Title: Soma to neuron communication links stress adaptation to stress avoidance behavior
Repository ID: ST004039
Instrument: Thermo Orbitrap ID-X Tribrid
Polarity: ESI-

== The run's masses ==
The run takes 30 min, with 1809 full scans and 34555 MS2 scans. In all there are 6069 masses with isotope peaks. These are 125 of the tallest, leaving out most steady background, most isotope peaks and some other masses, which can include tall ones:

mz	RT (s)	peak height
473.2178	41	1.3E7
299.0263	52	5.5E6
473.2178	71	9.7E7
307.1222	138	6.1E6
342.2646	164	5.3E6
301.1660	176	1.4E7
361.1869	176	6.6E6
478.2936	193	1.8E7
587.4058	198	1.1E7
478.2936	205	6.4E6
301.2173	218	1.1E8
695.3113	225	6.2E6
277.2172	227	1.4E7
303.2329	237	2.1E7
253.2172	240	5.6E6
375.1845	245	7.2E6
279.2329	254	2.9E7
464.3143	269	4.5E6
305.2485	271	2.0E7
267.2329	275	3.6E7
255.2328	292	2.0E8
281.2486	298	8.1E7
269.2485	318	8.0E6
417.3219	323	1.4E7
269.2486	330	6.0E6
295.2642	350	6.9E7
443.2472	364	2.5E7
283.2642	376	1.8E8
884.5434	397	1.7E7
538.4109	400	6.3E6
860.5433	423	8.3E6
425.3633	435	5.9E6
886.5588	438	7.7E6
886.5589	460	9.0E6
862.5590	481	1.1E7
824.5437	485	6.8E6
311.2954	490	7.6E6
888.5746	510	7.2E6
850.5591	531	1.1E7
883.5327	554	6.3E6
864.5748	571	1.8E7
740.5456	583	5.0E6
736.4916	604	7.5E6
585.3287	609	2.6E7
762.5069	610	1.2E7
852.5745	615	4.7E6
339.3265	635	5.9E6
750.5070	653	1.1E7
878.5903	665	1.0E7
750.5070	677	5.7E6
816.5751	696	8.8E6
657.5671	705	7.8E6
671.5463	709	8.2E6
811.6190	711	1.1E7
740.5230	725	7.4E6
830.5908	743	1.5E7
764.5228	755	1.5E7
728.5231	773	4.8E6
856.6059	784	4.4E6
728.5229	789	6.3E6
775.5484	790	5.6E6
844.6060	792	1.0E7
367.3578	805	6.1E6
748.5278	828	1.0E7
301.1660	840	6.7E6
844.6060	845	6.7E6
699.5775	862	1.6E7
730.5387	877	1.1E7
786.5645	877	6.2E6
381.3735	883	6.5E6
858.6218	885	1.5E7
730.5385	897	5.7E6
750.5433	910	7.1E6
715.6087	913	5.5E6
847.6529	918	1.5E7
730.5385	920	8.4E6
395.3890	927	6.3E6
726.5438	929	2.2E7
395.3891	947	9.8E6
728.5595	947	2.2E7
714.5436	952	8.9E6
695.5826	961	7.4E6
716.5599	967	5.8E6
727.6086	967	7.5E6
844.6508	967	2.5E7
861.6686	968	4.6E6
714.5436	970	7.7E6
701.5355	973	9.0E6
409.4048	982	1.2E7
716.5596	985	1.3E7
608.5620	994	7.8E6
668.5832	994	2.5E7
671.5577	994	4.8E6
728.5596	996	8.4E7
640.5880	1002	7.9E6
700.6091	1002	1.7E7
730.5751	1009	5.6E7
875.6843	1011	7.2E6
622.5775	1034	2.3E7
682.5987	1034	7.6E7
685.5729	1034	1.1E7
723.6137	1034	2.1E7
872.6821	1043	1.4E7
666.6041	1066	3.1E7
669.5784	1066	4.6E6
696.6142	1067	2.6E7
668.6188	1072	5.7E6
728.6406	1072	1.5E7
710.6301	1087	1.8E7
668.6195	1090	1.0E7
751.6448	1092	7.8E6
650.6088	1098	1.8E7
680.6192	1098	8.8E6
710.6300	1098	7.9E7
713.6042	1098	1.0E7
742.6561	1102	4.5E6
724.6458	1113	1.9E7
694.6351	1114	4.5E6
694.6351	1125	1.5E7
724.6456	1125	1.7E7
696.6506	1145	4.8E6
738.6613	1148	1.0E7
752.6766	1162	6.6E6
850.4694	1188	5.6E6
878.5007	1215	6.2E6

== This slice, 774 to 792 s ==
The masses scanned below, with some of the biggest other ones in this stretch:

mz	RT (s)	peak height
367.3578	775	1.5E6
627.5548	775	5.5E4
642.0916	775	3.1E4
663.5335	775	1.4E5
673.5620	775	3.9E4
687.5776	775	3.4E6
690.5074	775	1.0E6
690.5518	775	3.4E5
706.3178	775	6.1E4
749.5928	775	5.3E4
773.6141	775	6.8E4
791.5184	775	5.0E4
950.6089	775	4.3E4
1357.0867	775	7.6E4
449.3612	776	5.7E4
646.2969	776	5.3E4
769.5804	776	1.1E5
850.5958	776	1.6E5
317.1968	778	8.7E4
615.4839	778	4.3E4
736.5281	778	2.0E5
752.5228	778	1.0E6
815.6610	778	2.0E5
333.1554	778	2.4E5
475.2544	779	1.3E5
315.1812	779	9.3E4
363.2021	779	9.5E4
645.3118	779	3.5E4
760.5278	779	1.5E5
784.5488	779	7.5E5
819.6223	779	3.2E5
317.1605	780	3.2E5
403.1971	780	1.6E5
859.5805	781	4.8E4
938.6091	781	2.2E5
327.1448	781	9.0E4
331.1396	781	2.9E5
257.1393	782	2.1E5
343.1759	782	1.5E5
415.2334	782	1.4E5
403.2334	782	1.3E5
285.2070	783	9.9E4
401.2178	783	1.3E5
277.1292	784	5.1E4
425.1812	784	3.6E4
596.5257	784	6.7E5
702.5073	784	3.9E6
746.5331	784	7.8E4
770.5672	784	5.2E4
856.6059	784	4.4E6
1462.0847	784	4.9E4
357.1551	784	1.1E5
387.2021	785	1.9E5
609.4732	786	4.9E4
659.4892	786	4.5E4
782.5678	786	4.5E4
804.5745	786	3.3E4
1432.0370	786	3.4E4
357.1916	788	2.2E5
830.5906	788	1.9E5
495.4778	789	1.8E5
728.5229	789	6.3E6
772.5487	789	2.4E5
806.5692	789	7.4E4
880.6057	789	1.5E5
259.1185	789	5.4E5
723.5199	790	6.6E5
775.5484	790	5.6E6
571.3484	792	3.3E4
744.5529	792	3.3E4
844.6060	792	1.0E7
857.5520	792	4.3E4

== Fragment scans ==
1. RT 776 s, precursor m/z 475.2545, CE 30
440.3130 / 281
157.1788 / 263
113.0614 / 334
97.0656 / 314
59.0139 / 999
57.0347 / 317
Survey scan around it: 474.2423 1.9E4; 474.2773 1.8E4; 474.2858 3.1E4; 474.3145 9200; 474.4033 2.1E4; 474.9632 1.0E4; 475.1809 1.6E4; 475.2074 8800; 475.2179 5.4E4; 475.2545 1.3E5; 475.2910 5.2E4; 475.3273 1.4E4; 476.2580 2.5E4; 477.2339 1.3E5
Composition C23H39O10-; not identified further.
Peak formulas, by exact mass:
57.0347 C3H5O-
59.0139 C2H3O2-
97.0656 C6H9O-
113.0614 C6H9O2-

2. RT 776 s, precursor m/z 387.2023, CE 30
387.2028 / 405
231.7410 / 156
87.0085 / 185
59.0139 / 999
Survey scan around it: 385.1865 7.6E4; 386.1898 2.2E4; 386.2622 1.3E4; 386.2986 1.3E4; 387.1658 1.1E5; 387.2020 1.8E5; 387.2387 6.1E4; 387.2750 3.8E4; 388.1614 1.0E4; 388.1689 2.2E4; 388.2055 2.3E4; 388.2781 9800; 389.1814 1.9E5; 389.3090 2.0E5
Composition C19H31O8-; not identified further.
Peak formulas, by exact mass:
59.0139 C2H3O2-
87.0085 C3H3O3-
387.2028 C19H31O8- (precursor)

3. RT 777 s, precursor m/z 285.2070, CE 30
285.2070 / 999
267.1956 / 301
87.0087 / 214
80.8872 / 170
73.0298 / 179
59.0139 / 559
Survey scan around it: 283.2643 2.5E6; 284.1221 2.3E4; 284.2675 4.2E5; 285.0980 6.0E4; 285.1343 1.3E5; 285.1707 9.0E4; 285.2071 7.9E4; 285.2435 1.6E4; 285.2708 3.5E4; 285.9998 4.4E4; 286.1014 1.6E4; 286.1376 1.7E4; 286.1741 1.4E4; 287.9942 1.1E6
Composition C16H29O4-; not identified further.
Peak formulas, by exact mass:
59.0139 C2H3O2-
73.0298 C3H5O2-
87.0087 C3H3O3- (C13H26O lost)
267.1956 C16H27O3- (H2O lost)
285.2070 C16H29O4- (precursor)

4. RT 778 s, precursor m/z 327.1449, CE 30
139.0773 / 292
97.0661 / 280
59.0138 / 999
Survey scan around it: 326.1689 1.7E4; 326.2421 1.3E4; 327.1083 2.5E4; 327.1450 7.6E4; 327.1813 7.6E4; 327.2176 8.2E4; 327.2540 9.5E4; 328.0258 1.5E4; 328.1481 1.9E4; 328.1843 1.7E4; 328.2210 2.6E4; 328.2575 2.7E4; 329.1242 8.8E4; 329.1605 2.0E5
Composition C16H23O7-; not identified further.
Peak formulas, by exact mass:
59.0138 C2H3O2-
97.0661 C6H9O-
139.0773 C8H11O2- (C8H12O5 lost)

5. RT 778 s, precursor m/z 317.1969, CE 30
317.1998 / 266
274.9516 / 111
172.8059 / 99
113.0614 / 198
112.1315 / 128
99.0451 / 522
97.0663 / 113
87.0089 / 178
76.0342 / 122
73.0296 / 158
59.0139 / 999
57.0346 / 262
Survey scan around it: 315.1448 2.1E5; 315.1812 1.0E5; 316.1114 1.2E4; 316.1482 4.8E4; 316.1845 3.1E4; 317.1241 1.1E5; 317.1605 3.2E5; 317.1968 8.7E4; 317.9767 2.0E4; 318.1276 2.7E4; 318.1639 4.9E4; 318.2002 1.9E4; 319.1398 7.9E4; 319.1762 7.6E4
Composition C16H29O6-; not identified further.
Peak formulas, by exact mass:
57.0346 C3H5O-
59.0139 C2H3O2-
73.0296 C3H5O2-
87.0089 C3H3O3-
97.0663 C6H9O-
99.0451 C5H7O2-
113.0614 C6H9O2-
317.1998 C16H29O6- (precursor)

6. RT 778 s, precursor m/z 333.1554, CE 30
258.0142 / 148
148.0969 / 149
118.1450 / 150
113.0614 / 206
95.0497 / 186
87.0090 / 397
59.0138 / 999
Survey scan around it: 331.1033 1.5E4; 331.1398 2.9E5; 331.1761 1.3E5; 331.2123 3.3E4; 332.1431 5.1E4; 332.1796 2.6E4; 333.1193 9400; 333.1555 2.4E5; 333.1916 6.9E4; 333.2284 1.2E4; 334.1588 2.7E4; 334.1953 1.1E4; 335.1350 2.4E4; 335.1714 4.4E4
Composition C15H25O8-; not identified further.
Peak formulas, by exact mass:
59.0138 C2H3O2-
87.0090 C3H3O3-
95.0497 C6H7O-
113.0614 C6H9O2-

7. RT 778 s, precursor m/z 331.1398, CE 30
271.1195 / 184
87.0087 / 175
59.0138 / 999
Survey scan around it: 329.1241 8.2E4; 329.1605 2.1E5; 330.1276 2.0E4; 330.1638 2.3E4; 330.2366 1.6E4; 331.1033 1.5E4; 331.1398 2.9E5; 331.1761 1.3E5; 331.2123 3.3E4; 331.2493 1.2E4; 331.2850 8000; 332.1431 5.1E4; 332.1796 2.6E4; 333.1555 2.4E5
Composition C15H23O8-; not identified further.
Peak formulas, by exact mass:
59.0138 C2H3O2-
87.0087 C3H3O3-
271.1195 C13H19O6- (C2H4O2 lost)

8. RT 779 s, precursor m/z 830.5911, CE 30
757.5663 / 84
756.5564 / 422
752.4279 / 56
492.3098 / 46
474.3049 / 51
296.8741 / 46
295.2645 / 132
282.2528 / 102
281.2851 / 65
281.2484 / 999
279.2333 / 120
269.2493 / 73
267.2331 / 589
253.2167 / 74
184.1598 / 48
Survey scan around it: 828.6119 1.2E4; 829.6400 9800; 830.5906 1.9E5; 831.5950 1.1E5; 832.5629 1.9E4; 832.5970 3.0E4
PC 17:1_18:1, C43H82NO8P, [M+CH3COO]-; phosphatidylcholine by its class-specific fragments.
Peak formulas, by exact mass:
253.2167 C16H29O2-
267.2331 C17H31O2-
269.2493 C17H33O2-
279.2333 C18H31O2-
281.2484 C18H33O2-
281.2851 C19H37O-
295.2645 C19H35O2-
492.3098 C24H47NO7P-
756.5564 C42H79NO8P- (C3H6O2 lost)

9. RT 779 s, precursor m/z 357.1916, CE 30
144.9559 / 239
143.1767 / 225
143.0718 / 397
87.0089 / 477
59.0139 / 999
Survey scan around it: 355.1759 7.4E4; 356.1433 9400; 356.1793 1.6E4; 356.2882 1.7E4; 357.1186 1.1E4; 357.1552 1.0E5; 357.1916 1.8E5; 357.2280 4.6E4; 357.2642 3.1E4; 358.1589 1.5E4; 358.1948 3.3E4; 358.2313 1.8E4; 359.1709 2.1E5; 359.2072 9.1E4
Composition C18H29O7-; not identified further.
Peak formulas, by exact mass:
59.0139 C2H3O2-
87.0089 C3H3O3-
143.0718 C7H11O3-

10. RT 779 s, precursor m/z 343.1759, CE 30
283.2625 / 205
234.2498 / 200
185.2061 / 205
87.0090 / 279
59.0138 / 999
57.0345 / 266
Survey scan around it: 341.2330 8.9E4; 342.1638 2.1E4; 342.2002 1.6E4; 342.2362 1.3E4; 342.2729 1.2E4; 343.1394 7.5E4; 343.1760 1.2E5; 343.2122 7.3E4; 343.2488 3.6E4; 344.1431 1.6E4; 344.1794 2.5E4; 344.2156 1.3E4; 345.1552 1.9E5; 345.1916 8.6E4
Composition C17H27O7-; not identified further.
Peak formulas, by exact mass:
57.0345 C3H5O-
59.0138 C2H3O2-
87.0090 C3H3O3-

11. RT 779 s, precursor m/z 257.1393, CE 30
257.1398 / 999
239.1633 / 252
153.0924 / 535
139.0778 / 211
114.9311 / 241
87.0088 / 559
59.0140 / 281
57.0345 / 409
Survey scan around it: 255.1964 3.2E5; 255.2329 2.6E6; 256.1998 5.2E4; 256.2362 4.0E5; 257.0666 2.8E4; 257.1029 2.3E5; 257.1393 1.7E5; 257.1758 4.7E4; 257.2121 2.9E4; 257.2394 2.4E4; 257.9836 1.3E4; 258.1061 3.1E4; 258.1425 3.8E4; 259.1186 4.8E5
Composition C13H21O5-; not identified further.
Peak formulas, by exact mass:
57.0345 C3H5O-
59.0140 C2H3O2- (C11H18O3 lost)
87.0088 C3H3O3- (C10H18O2 lost)
153.0924 C9H13O2- (C4H8O3 lost)
257.1398 C13H21O5- (precursor)

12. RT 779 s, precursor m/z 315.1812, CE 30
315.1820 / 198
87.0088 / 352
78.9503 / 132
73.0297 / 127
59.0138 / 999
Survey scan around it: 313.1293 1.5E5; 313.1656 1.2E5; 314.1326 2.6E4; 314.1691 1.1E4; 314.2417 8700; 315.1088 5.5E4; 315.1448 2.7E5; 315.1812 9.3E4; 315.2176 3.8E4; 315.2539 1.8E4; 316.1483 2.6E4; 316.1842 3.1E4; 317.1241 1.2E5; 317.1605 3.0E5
Composition C16H27O6-; not identified further.
Peak formulas, by exact mass:
59.0138 C2H3O2-
73.0297 C3H5O2-
87.0088 C3H3O3-
315.1820 C16H27O6- (precursor)

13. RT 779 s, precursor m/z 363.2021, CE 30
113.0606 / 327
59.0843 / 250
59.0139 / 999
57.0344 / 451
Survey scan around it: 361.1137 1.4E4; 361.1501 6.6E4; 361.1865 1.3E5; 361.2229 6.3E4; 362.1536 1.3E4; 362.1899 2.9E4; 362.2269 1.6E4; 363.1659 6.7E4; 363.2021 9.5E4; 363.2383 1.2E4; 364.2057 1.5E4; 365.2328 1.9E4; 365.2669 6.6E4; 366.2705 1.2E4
Composition C17H31O8-; not identified further.
Peak formulas, by exact mass:
57.0344 C3H5O-
59.0139 C2H3O2-
113.0606 C6H9O2-

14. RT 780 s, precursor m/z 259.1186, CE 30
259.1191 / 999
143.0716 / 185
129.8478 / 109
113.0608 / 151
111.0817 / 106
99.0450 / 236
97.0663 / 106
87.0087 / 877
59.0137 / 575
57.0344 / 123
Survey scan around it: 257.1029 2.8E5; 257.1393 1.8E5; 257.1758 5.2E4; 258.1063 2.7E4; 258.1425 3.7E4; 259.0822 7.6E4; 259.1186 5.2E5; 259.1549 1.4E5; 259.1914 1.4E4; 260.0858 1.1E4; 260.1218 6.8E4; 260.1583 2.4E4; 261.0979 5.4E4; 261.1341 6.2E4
Composition C12H19O6-; not identified further.
Peak formulas, by exact mass:
57.0344 C3H5O-
59.0137 C2H3O2-
87.0087 C3H3O3- (C9H16O3 lost)
97.0663 C6H9O- (C6H10O5 lost)
99.0450 C5H7O2- (C7H12O4 lost)
111.0817 C7H11O- (C5H8O5 lost)
113.0608 C6H9O2- (C6H10O4 lost)
143.0716 C7H11O3- (C5H8O3 lost)
259.1191 C12H19O6- (precursor)

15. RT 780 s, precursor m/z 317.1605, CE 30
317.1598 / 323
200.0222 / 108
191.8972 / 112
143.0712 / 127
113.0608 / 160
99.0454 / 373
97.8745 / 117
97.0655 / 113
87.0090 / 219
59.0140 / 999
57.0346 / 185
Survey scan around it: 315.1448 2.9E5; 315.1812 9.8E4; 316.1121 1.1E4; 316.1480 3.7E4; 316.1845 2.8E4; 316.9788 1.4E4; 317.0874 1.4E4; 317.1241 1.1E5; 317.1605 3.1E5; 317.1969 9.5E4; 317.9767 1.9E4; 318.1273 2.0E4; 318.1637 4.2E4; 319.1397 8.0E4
Composition C15H25O7-; not identified further.
Peak formulas, by exact mass:
57.0346 C3H5O-
59.0140 C2H3O2-
87.0090 C3H3O3-
97.0655 C6H9O-
99.0454 C5H7O2-
113.0608 C6H9O2-
143.0712 C7H11O3- (C8H14O4 lost)
317.1598 C15H25O7- (precursor)

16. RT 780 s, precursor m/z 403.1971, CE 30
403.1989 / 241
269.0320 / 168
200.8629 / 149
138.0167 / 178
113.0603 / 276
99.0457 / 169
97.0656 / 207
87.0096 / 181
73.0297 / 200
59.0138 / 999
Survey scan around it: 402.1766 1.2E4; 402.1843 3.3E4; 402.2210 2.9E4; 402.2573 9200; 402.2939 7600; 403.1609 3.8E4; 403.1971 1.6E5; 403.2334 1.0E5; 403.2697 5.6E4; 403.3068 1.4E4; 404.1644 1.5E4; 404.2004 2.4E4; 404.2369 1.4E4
Composition C19H31O9-; not identified further.
Peak formulas, by exact mass:
59.0138 C2H3O2-
73.0297 C3H5O2-
87.0096 C3H3O3-
97.0656 C6H9O-
99.0457 C5H7O2-
113.0603 C6H9O2-
403.1989 C19H31O9- (precursor)

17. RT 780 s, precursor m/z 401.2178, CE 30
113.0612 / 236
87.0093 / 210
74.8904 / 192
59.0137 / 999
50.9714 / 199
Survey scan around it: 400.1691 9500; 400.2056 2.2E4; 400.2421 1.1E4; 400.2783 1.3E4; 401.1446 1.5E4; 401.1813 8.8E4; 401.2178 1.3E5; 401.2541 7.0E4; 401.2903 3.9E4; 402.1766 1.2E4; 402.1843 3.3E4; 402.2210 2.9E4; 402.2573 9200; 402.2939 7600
Composition C20H33O8-; not identified further.
Peak formulas, by exact mass:
59.0137 C2H3O2-
87.0093 C3H3O3-
113.0612 C6H9O2-

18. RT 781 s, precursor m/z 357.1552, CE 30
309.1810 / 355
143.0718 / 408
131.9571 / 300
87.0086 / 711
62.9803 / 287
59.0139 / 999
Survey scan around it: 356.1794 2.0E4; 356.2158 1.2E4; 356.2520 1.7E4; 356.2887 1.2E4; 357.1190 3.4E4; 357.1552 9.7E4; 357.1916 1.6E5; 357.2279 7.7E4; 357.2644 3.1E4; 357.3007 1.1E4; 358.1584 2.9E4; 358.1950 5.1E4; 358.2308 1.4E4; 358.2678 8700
Composition C17H25O8-; not identified further.
Peak formulas, by exact mass:
59.0139 C2H3O2-
87.0086 C3H3O3-
143.0718 C7H11O3-

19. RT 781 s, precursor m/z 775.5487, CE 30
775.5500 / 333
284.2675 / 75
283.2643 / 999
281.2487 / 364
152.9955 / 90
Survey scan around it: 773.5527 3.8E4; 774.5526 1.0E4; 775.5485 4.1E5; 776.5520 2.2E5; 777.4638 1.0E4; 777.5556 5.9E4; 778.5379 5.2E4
PG 18:0_18:1, C42H81O10P, [M-H]-; phosphatidylglycerol (or its isomer BMP) by its class-specific fragments.
Peak formulas, by exact mass:
152.9955 C3H6O5P-
281.2487 C18H33O2-
283.2643 C18H35O2-
775.5500 C42H80O10P- (precursor)

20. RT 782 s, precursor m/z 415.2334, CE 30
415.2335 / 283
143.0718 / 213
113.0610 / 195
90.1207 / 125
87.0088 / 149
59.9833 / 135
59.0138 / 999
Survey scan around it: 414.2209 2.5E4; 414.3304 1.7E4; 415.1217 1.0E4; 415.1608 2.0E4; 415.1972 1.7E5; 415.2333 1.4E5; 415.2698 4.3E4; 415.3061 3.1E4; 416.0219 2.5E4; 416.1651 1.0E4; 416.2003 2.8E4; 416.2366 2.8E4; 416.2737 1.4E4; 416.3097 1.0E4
Composition C21H35O8-; not identified further.
Peak formulas, by exact mass:
59.0138 C2H3O2-
87.0088 C3H3O3-
113.0610 C6H9O2-
143.0718 C7H11O3-
415.2335 C21H35O8- (precursor)

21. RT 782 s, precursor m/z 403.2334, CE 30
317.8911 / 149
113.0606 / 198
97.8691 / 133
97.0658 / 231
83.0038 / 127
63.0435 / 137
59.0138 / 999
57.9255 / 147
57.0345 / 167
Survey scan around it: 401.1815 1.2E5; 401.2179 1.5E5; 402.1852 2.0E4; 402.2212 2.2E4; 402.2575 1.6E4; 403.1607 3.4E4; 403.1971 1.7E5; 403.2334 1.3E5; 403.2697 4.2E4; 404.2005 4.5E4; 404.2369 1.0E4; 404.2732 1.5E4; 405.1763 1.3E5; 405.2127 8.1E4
Composition C20H35O8-; not identified further.
Peak formulas, by exact mass:
57.0345 C3H5O-
59.0138 C2H3O2-
97.0658 C6H9O-
113.0606 C6H9O2-

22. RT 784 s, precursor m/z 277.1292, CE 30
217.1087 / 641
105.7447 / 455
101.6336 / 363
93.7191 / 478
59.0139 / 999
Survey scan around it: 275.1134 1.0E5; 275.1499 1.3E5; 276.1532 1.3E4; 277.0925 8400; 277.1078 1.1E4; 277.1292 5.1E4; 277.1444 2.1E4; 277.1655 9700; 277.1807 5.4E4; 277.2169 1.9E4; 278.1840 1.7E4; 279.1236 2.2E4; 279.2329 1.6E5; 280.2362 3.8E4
Composition C12H21O7-; not identified further. The spectrum may be mixed.
Peak formulas, by exact mass:
59.0139 C2H3O2-
217.1087 C10H17O5- (C2H4O2 lost)

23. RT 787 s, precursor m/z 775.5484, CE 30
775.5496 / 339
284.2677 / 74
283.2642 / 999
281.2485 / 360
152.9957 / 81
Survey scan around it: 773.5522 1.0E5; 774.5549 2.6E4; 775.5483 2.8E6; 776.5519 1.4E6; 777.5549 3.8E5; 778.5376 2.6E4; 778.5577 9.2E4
PG 18:0_18:1, C42H81O10P, [M-H]-; phosphatidylglycerol (or its isomer BMP) by its class-specific fragments.
Peak formulas, by exact mass:
152.9957 C3H6O5P-
281.2485 C18H33O2-
283.2642 C18H35O2-
775.5496 C42H80O10P- (precursor)

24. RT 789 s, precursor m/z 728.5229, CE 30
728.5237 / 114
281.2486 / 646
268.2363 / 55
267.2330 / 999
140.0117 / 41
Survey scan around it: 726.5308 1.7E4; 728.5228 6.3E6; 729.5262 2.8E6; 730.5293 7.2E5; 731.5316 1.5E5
Lipid: PE 17:1_18:1 (C40H76NO8P, [M-H]-).
Peak formulas, by exact mass:
140.0117 C2H7NO4P-
267.2330 C17H31O2-
281.2486 C18H33O2-
728.5237 C40H75NO8P- (precursor)

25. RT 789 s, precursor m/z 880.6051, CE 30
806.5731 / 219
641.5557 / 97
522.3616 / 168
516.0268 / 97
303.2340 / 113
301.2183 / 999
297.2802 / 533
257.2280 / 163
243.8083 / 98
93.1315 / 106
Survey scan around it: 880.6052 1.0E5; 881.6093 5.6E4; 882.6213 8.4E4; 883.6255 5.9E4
Lipid: PC 19:0_20:5 (C47H84NO8P, [M+CH3COO]-). Chain lengths come from the fragments; sn-positions and double-bond positions are open.
Peak formulas, by exact mass:
257.2280 C19H29-
297.2802 C19H37O2-

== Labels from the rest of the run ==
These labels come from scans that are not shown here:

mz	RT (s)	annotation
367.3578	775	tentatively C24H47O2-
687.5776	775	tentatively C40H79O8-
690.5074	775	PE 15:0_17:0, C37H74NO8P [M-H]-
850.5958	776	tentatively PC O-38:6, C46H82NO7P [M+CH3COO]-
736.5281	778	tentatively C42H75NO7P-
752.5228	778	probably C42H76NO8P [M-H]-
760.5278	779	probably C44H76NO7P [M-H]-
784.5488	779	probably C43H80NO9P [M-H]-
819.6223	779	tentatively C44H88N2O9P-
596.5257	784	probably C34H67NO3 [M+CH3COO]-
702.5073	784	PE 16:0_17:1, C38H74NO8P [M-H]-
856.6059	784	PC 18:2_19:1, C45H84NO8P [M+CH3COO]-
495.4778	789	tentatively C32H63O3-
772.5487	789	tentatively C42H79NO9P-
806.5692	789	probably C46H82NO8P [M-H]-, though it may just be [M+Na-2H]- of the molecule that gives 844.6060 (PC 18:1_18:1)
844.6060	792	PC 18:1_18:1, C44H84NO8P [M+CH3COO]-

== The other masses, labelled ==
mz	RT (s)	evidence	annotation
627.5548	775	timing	probably [M-H]- of the molecule that gives 687.5776 (tentatively C38H76O6)
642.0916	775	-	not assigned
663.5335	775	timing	probably [M+Cl]- of the molecule that gives 687.5776 (tentatively C38H76O6)
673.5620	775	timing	probably [M+HCOO]- of the molecule that gives 687.5776 (tentatively C38H76O6)
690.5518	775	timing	probably [M+NO3]- of the molecule that gives 687.5776 (tentatively C38H76O6)
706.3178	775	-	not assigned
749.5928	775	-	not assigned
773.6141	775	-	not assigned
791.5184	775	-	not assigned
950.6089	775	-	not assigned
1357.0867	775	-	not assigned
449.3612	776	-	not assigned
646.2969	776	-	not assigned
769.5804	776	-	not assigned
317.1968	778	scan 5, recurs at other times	C16H29O6- (perhaps background, or a peak's tail)
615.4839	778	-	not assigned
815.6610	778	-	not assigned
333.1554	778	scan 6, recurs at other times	C15H25O8- (perhaps background, or a peak's tail)
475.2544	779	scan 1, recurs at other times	C23H39O10- (perhaps background, or a peak's tail)
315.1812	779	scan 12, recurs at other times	C16H27O6- (perhaps background, or a peak's tail)
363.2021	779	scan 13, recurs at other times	C17H31O8- (perhaps background, or a peak's tail)
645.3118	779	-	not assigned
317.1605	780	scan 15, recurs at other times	C15H25O7- (perhaps background, or a peak's tail)
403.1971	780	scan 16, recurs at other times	C19H31O9- (perhaps background, or a peak's tail)
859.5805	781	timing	probably [M+NO3]- of the molecule that gives 856.6059 (PC 18:2_19:1)
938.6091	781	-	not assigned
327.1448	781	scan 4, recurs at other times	C16H23O7- (perhaps background, or a peak's tail)
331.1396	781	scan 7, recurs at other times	C15H23O8- (perhaps background, or a peak's tail)
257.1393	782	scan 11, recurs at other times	C13H21O5- (perhaps background, or a peak's tail)
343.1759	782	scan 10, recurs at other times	C17H27O7- (perhaps background, or a peak's tail)
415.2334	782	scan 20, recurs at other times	C21H35O8- (perhaps background, or a peak's tail)
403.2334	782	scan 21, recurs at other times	C20H35O8- (perhaps background, or a peak's tail)
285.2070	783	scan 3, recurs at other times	C16H29O4- (perhaps background, or a peak's tail)
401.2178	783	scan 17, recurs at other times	C20H33O8- (perhaps background, or a peak's tail)
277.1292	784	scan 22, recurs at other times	C12H21O7- (the spectrum may be mixed) (perhaps background, or a peak's tail)
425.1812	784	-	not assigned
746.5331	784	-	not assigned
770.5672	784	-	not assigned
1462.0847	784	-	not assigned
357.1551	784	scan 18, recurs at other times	C17H25O8- (perhaps background, or a peak's tail)
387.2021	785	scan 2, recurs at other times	C19H31O8- (perhaps background, or a peak's tail)
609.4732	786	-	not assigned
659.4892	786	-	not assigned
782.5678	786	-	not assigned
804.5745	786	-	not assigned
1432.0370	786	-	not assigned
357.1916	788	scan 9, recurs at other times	C18H29O7- (perhaps background, or a peak's tail)
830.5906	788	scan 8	PC 17:1_18:1, C43H82NO8P [M+CH3COO]-
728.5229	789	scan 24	PE 17:1_18:1, C40H76NO8P [M-H]-
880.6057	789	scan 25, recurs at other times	PC 19:0_20:5, C47H84NO8P [M+CH3COO]- (perhaps background, or a peak's tail)
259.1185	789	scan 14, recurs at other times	C12H19O6- (perhaps background, or a peak's tail)
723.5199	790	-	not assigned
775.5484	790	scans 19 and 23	PG 18:0_18:1 or its isomer BMP, C42H81O10P [M-H]-
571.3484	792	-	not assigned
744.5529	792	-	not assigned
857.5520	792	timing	probably [M-H+CH3COONa]- of the molecule that gives 775.5484 (PG 18:0_18:1 or its isomer BMP)

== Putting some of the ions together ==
- At 775 s, 5 masses probably come from one molecule, C38H76O6: 687.5776 [M+CH3COO]-, 627.5548 [M-H]-, 673.5620 [M+HCOO]-, 663.5335 [M+Cl]- and 690.5518 [M+NO3]-.
- At 784 s, 2 masses probably come from one molecule, PC 18:2_19:1 (C45H84NO8P): 856.6059 [M+CH3COO]- and 859.5805 [M+NO3]-.
- At 790 s, 2 masses probably come from one molecule, PG 18:0_18:1 or its isomer BMP (C42H81O10P): 775.5484 [M-H]- and 857.5520 [M-H+CH3COONa]-.